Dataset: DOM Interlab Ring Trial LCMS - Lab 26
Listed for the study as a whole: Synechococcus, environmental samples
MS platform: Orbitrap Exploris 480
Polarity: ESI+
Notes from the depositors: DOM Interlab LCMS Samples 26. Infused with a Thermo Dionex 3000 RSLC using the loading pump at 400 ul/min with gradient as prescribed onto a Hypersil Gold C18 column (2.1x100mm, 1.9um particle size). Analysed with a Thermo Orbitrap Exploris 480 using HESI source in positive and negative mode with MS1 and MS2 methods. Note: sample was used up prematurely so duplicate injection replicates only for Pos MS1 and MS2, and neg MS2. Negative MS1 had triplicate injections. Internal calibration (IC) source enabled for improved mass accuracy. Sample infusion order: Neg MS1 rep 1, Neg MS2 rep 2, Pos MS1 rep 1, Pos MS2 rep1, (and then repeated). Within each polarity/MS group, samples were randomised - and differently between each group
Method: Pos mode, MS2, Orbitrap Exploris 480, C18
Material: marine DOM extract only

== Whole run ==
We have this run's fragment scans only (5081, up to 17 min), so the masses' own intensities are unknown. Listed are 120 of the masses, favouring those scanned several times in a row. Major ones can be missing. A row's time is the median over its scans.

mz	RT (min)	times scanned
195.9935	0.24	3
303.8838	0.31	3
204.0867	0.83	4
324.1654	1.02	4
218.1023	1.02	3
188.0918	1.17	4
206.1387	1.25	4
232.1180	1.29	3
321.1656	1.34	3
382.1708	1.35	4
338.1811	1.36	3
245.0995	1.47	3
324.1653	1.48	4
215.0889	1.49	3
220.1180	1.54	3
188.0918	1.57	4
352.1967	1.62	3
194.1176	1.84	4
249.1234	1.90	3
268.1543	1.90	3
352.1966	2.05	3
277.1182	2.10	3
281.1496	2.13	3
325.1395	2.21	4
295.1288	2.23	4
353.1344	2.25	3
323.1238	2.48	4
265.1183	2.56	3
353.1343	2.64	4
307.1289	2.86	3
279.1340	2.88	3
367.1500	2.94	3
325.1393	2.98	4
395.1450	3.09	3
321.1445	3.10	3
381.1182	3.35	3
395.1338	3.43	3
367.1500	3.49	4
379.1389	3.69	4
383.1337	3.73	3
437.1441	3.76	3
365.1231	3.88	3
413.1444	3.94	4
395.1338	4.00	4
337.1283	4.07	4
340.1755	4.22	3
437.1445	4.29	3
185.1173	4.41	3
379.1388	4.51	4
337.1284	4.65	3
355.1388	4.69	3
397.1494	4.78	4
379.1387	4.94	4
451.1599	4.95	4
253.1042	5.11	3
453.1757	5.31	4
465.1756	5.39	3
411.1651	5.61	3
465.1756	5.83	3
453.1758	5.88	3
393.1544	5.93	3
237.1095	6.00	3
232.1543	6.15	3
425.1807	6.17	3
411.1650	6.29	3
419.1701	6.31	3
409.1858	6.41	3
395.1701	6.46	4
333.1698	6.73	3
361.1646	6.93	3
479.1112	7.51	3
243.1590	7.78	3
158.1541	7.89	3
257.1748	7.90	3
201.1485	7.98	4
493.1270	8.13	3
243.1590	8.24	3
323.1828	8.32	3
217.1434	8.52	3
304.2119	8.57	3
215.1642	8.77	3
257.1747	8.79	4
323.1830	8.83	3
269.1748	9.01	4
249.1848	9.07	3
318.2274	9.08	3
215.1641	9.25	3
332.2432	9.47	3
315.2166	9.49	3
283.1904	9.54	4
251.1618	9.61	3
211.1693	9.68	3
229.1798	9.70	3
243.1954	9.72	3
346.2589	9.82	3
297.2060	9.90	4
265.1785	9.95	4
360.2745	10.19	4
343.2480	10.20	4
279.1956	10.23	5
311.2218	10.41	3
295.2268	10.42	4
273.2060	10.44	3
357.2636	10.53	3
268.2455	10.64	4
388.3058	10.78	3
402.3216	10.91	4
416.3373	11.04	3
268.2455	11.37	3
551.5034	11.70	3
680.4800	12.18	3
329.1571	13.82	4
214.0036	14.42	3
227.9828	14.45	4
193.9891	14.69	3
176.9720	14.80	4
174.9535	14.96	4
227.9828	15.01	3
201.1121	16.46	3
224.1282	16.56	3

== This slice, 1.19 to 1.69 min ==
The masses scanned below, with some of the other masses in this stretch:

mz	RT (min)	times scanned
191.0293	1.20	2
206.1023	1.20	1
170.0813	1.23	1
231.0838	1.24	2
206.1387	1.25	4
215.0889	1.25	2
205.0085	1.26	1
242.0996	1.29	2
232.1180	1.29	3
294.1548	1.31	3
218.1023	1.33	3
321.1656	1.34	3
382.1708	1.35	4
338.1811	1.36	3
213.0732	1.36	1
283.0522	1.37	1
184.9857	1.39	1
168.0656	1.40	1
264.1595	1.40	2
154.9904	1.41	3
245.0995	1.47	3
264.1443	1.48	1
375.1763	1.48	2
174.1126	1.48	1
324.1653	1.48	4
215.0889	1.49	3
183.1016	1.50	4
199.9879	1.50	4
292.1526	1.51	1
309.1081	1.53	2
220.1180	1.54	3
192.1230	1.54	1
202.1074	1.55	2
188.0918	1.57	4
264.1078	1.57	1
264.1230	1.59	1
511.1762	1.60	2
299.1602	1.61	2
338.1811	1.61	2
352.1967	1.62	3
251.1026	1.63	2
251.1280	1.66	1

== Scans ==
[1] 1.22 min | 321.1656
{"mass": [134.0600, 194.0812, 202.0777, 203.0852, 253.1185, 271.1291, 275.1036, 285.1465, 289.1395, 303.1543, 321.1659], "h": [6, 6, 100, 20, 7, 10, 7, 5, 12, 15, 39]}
Precursor loses H2O to 303.1543, CH4O to 289.1395. No confident formula. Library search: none.

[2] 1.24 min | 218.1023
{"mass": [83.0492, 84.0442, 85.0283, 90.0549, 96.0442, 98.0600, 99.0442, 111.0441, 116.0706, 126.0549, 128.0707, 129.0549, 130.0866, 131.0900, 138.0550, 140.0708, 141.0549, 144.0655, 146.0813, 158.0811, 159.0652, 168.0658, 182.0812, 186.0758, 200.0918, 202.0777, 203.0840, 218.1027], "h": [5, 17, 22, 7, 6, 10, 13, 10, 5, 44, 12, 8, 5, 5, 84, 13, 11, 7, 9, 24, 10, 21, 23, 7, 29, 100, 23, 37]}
The ion is C9H16NO5+. Estimated probability 1.00.
Annotated peaks:
  83.0492 C5H7O+ (C4H9NO4 lost)
  84.0442 C4H6NO+ (C5H10O4 lost)
  85.0283 C4H5O2+ (C5H11NO3 lost)
  90.0549 C3H8NO2+ (C6H8O3 lost)
  96.0442 C5H6NO+ (C4H10O4 lost)
  98.0600 C5H8NO+ (C4H8O4 lost)
  99.0442 C5H7O2+ (C4H9NO3 lost)
  111.0441 C6H7O2+ (C3H9NO3 lost)
  116.0706 C5H10NO2+ (C4H6O3 lost)
  126.0549 C6H8NO2+ (C3H8O3 lost)
  128.0707 C6H10NO2+ (C3H6O3 lost)
  129.0549 C6H9O3+ (C3H7NO2 lost)
  130.0866 C6H12NO2+ (C3H4O3 lost)
  138.0550 C7H8NO2+
  140.0708 C7H10NO2+ (C2H6O3 lost)
  141.0549 C7H9O3+ (C2H7NO2 lost)
  144.0655 C6H10NO3+ (C3H6O2 lost)
  146.0813 C6H12NO3+ (C3H4O2 lost)
  158.0811 C7H12NO3+ (C2H4O2 lost)
  159.0652 C7H11O4+ (C2H5NO lost)
  168.0658 C8H10NO3+
  182.0812 C9H12NO3+ (2 H2O lost)
  186.0758 C8H12NO4+ (CH4O lost)
  200.0918 C9H14NO4+ (H2O lost)
  218.1027 C9H16NO5+ precursor
Possible structures (probability):
  COC1C(O)C(CO)OC(O)C1NC(C)=O as [M+H-H2O]+ 0.13
  Methyl 2-acetamido-2-deoxy-glucopyranoside, COC1OC(CO)C(O)C(O)C1NC(C)=O as [M+H-H2O]+ 0.06
  COCC1OC(O)C(NC(C)=O)C(O)C1O as [M+H-H2O]+ 0.06
  COC1C(CO)OC(O)C(NC(C)=O)C1O as [M+H-H2O]+ 0.05
  COC1C2COC(O2)C(NC(C)=O)C1O as [M+H]+ 0.05
  none of these 0.65

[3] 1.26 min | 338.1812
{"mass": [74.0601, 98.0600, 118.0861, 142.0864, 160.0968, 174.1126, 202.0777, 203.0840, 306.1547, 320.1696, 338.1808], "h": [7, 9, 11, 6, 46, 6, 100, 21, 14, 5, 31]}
Likely formula C14H27NO8 ([M+H]+, ion C14H28NO8+).

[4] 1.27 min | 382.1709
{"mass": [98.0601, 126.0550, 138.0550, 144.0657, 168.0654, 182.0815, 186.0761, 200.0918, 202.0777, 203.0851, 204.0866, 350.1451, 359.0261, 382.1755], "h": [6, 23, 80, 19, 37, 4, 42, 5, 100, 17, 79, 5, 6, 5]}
Best ion formula, uncertain: C15H28NO10+. Estimated probability 0.61.
Annotated peaks:
  98.0601 C5H8NO+
  126.0550 C6H8NO2+
  138.0550 C7H8NO2+
  144.0657 C6H10NO3+
  168.0654 C8H10NO3+
  182.0815 C9H12NO3+
  186.0761 C8H12NO4+ (C7H16O6 lost)
  200.0918 C9H14NO4+ (C6H14O6 lost)
  204.0866 C8H14NO5+ (C7H14O5 lost)
  350.1451 C14H24NO9+ (CH4O lost)
Possible structures for C15H27NO10 [M+H]+ (probability):
  alpha-Fucp-(1->3)-GlcpNAcOMe, COC1OC(CO)C(O)C(OC2OC(C)C(O)C(O)C2O)C1NC(C)=O 0.26
  COC1OC(CO)C(OC2OC(C)C(O)C(O)C2O)C(O)C1NC(C)=O 0.06
  COC1OC(COC2OC(C)C(O)C(O)C2O)C(O)C(O)C1NC(C)=O 0.04
  none of these 0.64

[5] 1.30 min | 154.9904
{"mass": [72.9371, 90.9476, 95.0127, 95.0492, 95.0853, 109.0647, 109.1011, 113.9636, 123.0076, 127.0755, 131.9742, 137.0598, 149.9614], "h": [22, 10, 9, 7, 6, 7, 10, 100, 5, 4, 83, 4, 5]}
Reads as iron adduct ion (FeC4H7N2O+). Estimated probability 0.92.

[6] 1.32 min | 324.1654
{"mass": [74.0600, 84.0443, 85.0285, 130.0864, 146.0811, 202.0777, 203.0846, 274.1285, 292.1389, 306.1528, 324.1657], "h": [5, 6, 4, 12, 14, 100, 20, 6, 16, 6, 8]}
Best ion formula, uncertain: C13H26NO8+. This spectrum alone may not be enough to confirm it. Much of the strong signal is not assigned to this ion.

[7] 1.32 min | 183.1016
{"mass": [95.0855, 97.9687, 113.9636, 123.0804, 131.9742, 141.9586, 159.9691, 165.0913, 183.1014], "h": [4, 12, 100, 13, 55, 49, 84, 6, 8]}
Reads as inorganic or metal-containing ion. This scan alone may not settle the call. Estimated probability 0.78.

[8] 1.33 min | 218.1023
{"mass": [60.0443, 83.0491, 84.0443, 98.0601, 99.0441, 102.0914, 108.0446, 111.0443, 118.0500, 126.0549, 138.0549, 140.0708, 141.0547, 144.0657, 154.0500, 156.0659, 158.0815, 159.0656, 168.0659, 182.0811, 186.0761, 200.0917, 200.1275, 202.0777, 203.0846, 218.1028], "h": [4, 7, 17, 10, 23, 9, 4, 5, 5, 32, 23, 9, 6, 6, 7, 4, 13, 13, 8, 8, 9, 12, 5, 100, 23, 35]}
The ion is C9H16NO5+. Estimated probability 1.00.
Annotated peaks:
  60.0443 C2H6NO+ (C7H10O4 lost)
  83.0491 C5H7O+ (C4H9NO4 lost)
  84.0443 C4H6NO+ (C5H10O4 lost)
  98.0601 C5H8NO+ (C4H8O4 lost)
  99.0441 C5H7O2+ (C4H9NO3 lost)
  102.0914 C5H12NO+ (C4H4O4 lost)
  108.0446 C6H6NO+
  111.0443 C6H7O2+ (C3H9NO3 lost)
  118.0500 C4H8NO3+ (C5H8O2 lost)
  126.0549 C6H8NO2+ (C3H8O3 lost)
  138.0549 C7H8NO2+
  140.0708 C7H10NO2+ (C2H6O3 lost)
  141.0547 C7H9O3+ (C2H7NO2 lost)
  144.0657 C6H10NO3+ (C3H6O2 lost)
  154.0500 C7H8NO3+
  156.0659 C7H10NO3+ (C2H6O2 lost)
  158.0815 C7H12NO3+ (C2H4O2 lost)
  159.0656 C7H11O4+ (C2H5NO lost)
  168.0659 C8H10NO3+
  182.0811 C9H12NO3+ (2 H2O lost)
  186.0761 C8H12NO4+ (CH4O lost)
  200.0917 C9H14NO4+ (H2O lost)
  218.1028 C9H16NO5+ precursor
Possible structures (probability):
  COC1C(O)C(CO)OC(O)C1NC(C)=O as [M+H-H2O]+ 0.13
  Methyl 2-acetamido-2-deoxy-glucopyranoside, COC1OC(CO)C(O)C(O)C1NC(C)=O as [M+H-H2O]+ 0.06
  COCC1OC(O)C(NC(C)=O)C(O)C1O as [M+H-H2O]+ 0.06
  COC1C(CO)OC(O)C(NC(C)=O)C1O as [M+H-H2O]+ 0.05
  COC1C2COC(O2)C(NC(C)=O)C1O as [M+H]+ 0.05
  none of these 0.65

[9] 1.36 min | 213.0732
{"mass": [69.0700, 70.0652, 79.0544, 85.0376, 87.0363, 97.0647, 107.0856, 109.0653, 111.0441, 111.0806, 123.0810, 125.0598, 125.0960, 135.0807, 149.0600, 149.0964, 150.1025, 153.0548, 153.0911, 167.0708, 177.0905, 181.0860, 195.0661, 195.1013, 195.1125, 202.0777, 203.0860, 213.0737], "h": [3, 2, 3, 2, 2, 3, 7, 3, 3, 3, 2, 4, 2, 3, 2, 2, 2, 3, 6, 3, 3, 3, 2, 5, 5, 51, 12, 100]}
Best ion formula, uncertain: C8H14NaO5+. This spectrum alone may not be enough to confirm it.

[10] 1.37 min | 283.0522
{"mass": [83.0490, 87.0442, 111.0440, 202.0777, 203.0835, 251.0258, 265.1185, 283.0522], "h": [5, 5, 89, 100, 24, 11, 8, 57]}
Level 4: C17H12ClO2+.
Annotated peaks:
  83.0490 C5H7O+
  111.0440 C6H7O2+ (C11H5Cl lost)
  251.0258 C16H8ClO+ (CH4O lost)
  283.0522 C17H12ClO2+ precursor

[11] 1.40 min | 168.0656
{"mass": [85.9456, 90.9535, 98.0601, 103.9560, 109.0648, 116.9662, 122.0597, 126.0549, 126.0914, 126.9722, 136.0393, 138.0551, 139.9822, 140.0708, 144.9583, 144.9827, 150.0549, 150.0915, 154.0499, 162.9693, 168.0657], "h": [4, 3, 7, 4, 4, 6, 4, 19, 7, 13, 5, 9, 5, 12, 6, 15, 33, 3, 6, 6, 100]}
The ion is C8H10NO3+. Possibly formed in the source. Estimated probability 0.99.
Annotated peaks:
  98.0601 C5H8NO+ (C3H2O2 lost)
  109.0648 C7H9O+ (CHNO2 lost)
  122.0597 C7H8NO+ (CH2O2 lost)
  126.0549 C6H8NO2+ (C2H2O lost)
  136.0393 C7H6NO2+ (CH4O lost)
  138.0551 C7H8NO2+ (CH2O lost)
  140.0708 C7H10NO2+ (CO lost)
  150.0549 C8H8NO2+ (H2O lost)
  154.0499 C7H8NO3+ (CH2 lost)
  168.0657 C8H10NO3+ precursor

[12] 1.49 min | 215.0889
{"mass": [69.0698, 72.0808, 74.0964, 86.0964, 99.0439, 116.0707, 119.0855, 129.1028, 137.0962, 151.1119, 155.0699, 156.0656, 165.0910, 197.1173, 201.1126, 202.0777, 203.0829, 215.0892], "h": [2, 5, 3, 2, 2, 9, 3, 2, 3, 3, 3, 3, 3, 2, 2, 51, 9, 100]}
By mass alone: 156.0656 C7H10NO3+, 72.0808 C4H10N+. No confident formula. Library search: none.

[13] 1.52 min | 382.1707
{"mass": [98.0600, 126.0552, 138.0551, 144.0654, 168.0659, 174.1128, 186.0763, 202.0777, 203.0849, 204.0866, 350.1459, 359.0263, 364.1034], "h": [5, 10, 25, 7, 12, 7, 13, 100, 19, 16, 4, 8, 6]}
Best ion formula, uncertain: C15H28NO10+. Much of the strong signal is not assigned to this ion.

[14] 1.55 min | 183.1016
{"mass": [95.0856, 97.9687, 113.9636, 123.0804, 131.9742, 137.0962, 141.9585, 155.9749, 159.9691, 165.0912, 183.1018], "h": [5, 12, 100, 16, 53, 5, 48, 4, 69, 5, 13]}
Reads as inorganic or metal-containing ion. This scan alone may not settle the call. Estimated probability 0.78.

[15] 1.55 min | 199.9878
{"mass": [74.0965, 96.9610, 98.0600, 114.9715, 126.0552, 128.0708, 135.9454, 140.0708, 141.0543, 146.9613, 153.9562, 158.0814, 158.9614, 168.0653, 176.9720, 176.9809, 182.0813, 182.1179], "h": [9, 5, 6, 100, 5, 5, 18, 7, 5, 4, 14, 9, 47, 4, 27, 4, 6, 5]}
Reads as iron adduct ion (FeC5H8N2O3+). Estimated probability 0.91.

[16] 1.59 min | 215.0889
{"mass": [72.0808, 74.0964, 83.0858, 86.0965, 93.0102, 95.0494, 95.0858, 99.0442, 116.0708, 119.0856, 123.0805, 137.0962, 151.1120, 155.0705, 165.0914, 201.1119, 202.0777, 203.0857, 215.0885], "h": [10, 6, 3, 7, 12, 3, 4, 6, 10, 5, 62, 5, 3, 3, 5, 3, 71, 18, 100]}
Best ion formula, uncertain: C8H16NaO5+. This spectrum alone may not be enough to confirm it.

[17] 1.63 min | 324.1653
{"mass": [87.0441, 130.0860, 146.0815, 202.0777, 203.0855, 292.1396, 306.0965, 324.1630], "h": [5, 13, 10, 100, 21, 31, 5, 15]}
Precursor loses CH4O to 292.1396. By mass alone: 146.0815 C6H12NO3+, 130.0860 C6H12NO2+. No confident formula. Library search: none.

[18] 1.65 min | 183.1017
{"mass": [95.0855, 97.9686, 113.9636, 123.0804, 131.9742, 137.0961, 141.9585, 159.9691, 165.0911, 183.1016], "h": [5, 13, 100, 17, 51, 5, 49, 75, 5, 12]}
Reads as inorganic or metal-containing ion. This scan alone may not settle the call. Estimated probability 0.78.

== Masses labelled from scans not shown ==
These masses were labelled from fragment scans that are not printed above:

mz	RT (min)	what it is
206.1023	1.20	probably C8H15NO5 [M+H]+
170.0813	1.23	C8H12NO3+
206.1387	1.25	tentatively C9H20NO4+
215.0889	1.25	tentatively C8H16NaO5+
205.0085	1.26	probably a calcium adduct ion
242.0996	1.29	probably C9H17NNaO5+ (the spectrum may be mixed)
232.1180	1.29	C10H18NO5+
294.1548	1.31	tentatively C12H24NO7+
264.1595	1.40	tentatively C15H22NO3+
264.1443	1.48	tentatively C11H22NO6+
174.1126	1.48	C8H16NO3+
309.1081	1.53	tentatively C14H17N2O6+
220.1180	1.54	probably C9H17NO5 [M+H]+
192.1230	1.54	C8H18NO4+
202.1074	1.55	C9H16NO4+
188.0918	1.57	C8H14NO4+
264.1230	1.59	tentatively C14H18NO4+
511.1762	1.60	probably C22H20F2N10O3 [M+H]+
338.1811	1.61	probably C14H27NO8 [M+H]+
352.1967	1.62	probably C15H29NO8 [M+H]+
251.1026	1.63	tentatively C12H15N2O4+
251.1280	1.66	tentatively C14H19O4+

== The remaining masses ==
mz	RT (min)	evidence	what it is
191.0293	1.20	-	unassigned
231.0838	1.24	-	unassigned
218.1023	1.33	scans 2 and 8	C9H16NO5+
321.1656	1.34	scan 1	unassigned
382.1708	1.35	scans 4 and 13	tentatively C15H28NO10+
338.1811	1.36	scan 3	probably C14H27NO8 [M+H]+
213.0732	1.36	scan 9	tentatively C8H14NaO5+
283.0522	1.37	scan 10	C17H12ClO2+
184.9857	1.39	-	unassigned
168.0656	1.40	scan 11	C8H10NO3+
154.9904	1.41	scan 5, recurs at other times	probably an iron adduct ion (perhaps background, or a peak's tail)
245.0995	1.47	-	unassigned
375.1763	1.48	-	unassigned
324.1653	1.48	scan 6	tentatively C13H26NO8+ (the spectrum may be mixed)
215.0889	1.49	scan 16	tentatively C8H16NaO5+
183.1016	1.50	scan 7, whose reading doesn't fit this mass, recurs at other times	unassigned (perhaps background, or a peak's tail)
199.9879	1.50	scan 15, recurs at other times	probably an iron adduct ion (perhaps background, or a peak's tail)
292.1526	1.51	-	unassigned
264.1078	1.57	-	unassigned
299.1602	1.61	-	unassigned